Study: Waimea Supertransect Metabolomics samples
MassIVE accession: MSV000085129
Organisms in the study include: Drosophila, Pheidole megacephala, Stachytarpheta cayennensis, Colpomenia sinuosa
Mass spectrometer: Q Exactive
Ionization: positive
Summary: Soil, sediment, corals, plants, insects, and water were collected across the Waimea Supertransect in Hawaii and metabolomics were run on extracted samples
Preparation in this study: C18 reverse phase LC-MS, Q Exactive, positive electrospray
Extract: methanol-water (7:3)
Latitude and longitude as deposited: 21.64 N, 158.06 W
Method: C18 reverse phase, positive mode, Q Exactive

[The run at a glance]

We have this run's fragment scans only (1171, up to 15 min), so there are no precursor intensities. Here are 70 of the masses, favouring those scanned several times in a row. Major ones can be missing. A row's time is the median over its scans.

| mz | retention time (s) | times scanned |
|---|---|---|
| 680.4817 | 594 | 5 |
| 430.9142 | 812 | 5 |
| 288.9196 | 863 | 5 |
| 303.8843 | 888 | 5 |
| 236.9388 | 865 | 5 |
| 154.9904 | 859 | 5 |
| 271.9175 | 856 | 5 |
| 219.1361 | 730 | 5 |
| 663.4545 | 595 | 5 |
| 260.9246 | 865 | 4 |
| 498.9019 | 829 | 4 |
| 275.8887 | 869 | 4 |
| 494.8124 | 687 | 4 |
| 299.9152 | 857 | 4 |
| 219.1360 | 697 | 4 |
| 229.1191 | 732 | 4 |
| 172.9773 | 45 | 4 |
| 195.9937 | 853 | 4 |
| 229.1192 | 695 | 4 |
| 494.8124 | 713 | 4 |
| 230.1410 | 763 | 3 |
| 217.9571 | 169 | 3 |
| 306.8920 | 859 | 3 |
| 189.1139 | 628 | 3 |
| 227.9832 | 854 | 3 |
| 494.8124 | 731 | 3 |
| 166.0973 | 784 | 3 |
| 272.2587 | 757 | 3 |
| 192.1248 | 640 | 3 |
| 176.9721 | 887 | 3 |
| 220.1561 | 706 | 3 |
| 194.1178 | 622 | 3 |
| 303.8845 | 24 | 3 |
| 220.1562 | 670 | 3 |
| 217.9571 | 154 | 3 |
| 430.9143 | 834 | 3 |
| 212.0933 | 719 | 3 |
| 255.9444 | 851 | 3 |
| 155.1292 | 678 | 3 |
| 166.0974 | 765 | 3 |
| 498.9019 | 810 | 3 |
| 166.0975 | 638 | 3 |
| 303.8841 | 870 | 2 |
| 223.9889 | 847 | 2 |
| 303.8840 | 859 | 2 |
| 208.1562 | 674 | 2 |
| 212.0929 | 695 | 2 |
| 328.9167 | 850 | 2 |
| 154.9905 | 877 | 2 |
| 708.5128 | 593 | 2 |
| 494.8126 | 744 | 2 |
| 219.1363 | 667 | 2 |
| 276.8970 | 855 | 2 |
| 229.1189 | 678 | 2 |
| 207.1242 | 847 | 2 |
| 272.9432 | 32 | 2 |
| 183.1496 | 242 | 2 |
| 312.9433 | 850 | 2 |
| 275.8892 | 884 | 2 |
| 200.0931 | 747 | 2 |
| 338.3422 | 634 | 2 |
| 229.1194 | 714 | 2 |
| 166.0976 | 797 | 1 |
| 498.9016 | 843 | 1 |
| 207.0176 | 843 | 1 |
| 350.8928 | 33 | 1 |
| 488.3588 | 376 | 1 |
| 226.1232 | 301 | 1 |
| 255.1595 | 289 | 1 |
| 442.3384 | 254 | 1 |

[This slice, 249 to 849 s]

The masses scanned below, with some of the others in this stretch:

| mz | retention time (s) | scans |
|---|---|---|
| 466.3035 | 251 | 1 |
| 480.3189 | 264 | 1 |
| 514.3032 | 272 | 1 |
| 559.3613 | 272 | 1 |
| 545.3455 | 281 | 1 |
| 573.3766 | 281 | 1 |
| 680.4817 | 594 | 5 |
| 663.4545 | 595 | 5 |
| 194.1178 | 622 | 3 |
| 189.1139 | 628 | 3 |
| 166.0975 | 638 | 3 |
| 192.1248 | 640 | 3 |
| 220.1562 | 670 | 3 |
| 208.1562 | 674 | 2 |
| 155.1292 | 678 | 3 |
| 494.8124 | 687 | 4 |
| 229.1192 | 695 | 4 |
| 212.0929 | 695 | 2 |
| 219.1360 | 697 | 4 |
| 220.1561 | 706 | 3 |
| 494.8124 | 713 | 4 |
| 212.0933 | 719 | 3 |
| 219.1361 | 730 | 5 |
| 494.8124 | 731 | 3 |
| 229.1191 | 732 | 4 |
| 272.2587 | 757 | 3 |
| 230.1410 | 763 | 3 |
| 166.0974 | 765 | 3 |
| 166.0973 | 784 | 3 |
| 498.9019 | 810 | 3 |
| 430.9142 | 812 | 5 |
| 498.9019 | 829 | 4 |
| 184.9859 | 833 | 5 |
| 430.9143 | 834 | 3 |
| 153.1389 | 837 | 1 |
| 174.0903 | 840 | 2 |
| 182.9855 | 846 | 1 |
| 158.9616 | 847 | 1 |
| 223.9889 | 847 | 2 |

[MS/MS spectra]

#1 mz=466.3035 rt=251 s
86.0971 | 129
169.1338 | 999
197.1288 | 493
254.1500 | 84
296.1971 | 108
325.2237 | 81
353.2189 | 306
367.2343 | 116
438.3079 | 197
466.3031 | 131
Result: Ion formula probably C23H40N5O5+. Class: Carboxylic acids and derivatives.
Peaks: 466.3031: C23H40N5O5+ precursor; 367.2343: C18H31N4O4+ (C5H9NO lost); 353.2189: C17H29N4O4+; 197.1288: C10H17N2O2+; 169.1338: C9H17N2O+; 86.0971: C5H12N+

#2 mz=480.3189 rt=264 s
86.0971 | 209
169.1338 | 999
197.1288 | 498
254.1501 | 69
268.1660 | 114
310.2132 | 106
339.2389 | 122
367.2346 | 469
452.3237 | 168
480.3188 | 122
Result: Ion formula probably C24H42N5O5+. Class: Carboxylic acids and derivatives.
Peaks: 480.3188: C24H42N5O5+ precursor; 452.3237: C23H42N5O4+ (CO lost); 367.2346: C18H31N4O4+; 310.2132: C16H28N3O3+; 268.1660: C13H22N3O3+; 254.1501: C12H20N3O3+; 197.1288: C10H17N2O2+; 169.1338: C9H17N2O+; 86.0971: C5H12N+

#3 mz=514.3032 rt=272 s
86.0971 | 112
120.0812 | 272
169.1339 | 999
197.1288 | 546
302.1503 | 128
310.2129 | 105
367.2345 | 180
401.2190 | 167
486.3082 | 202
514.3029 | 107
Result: Ion C27H40N5O5+, likely [M+H]+ of C27H39N5O5; structure open.
Peaks: 514.3029: C27H40N5O5+ precursor; 486.3082: C26H40N5O4+ (CO lost); 401.2190: C21H29N4O4+; 367.2345: C18H31N4O4+; 310.2129: C16H28N3O3+; 302.1503: C16H20N3O3+; 197.1288: C10H17N2O2+; 169.1339: C9H17N2O+; 120.0812: C8H10N+; 86.0971: C5H12N+

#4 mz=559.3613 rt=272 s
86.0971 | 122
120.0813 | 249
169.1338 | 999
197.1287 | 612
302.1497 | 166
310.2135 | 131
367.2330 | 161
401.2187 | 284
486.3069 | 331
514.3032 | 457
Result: Ion formula probably C29H47N6O5+. Class: Carboxylic acids and derivatives.
Peaks: 514.3032: C27H40N5O5+ (C2H7N lost); 401.2187: C21H29N4O4+; 310.2135: C16H28N3O3+; 302.1497: C14H18N6O2+•; 197.1287: C10H17N2O2+; 169.1338: C9H17N2O+; 120.0813: C8H10N+; 86.0971: C5H12N+

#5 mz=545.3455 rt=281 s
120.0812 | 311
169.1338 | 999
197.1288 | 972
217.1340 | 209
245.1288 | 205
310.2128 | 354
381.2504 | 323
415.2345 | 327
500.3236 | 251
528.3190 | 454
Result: Ion C28H45N6O5+, likely [M+H]+ of C28H44N6O5; structure open. Class: Carboxylic acids and derivatives.
Peaks: 528.3190: C28H42N5O5+ (NH3 lost); 500.3236: C27H42N5O4+ (CH3NO lost); 415.2345: C22H31N4O4+; 381.2504: C19H33N4O4+; 310.2128: C14H26N6O2+•; 245.1288: C14H17N2O2+; 217.1340: C13H17N2O+; 197.1288: C10H17N2O2+; 169.1338: C9H17N2O+; 120.0812: C8H10N+

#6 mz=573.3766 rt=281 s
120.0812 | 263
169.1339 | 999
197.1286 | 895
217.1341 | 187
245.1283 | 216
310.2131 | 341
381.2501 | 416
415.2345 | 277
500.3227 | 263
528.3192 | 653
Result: Ion formula probably C30H49N6O5+. Class: Carboxylic acids and derivatives.
Peaks: 528.3192: C28H42N5O5+ (C2H7N lost); 415.2345: C22H31N4O4+; 381.2501: C19H33N4O4+; 310.2131: C16H28N3O3+; 245.1283: C12H15N5O+•; 217.1341: C13H17N2O+; 197.1286: C10H17N2O2+; 169.1339: C9H17N2O+; 120.0812: C8H10N+

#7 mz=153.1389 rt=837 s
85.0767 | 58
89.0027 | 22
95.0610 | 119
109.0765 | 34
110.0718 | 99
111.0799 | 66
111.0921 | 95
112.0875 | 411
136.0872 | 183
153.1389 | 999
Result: Ion formula probably C9H17N2+. The call may need more than this one scan.

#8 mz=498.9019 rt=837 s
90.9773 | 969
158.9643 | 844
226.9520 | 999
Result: Reads as salt cluster ion.

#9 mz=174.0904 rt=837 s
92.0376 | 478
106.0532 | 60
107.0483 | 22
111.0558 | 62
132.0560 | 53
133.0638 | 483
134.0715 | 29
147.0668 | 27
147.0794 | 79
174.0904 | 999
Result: Mass differences fit HCN to 147.0794. By mass alone: 147.0668 C7H7N4+, 134.0715 C7H8N3+, 132.0560 C7H6N3+.

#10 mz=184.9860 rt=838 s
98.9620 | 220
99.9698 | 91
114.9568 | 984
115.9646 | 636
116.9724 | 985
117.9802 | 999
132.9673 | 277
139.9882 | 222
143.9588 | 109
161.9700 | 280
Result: Reads as inorganic or metal-containing ion.

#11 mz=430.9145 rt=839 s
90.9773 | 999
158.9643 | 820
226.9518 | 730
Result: Reads as salt cluster ion.

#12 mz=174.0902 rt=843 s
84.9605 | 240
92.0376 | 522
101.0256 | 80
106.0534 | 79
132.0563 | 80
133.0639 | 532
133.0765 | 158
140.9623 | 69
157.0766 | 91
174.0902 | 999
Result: By mass alone: 133.0765 C8H9N2+, 132.0563 C7H6N3+.

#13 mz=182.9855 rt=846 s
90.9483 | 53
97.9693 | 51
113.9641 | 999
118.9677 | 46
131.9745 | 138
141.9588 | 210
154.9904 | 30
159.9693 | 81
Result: Reads as inorganic or metal-containing ion.

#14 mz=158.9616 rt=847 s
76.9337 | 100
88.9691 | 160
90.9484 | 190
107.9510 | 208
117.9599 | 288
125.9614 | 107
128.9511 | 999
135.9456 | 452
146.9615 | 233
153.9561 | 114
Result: Reads as salt cluster ion.

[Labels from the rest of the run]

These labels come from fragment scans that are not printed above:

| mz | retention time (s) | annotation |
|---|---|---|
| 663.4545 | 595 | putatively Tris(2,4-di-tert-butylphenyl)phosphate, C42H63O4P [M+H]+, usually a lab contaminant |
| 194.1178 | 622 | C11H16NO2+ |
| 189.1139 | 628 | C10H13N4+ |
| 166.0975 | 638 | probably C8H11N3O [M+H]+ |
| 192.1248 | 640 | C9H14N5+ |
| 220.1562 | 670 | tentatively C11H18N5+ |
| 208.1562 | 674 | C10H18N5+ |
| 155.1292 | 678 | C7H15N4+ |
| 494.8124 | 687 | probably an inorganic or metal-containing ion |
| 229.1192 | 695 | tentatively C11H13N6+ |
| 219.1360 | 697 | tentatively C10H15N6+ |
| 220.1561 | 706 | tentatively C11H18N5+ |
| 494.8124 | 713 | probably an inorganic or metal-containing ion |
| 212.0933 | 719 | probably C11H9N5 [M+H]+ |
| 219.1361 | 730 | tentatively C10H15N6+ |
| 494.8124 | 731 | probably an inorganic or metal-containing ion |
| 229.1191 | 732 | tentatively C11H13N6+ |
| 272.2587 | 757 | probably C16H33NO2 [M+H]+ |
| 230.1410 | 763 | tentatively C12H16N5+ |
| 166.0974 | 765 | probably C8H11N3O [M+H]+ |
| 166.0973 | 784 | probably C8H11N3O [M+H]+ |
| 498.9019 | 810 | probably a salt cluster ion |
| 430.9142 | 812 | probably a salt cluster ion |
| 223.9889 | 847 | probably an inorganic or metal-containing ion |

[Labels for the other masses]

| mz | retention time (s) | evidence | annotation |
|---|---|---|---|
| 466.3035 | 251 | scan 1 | tentatively C23H40N5O5+ |
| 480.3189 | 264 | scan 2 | tentatively C24H42N5O5+ |
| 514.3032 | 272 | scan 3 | probably C27H39N5O5 [M+H]+ |
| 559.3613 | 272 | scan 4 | tentatively C29H47N6O5+ |
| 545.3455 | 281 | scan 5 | probably C28H44N6O5 [M+H]+ |
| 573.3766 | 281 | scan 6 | tentatively C30H49N6O5+ |
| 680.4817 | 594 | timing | probably [M+NH4]+ of the molecule that gives 663.4545 (putatively Tris(2,4-di-tert-butylphenyl)phosphate), usually a lab contaminant |
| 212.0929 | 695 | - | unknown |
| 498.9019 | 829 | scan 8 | probably a salt cluster ion |
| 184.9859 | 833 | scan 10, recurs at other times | probably an inorganic or metal-containing ion (perhaps background, or a peak's tail) |
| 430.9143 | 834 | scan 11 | probably a salt cluster ion |
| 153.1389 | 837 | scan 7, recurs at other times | tentatively C9H17N2+ (perhaps background, or a peak's tail) |
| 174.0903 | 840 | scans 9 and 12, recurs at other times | unknown (perhaps background, or a peak's tail) |
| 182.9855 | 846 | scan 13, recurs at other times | probably an inorganic or metal-containing ion (perhaps background, or a peak's tail) |
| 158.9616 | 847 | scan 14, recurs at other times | probably a salt cluster ion (perhaps background, or a peak's tail) |

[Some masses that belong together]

- At 595 s, 2 masses probably come from one molecule, putatively Tris(2,4-di-tert-butylphenyl)phosphate (C42H63O4P), usually a lab contaminant: 663.4545 [M+H]+ and 680.4817 [M+NH4]+.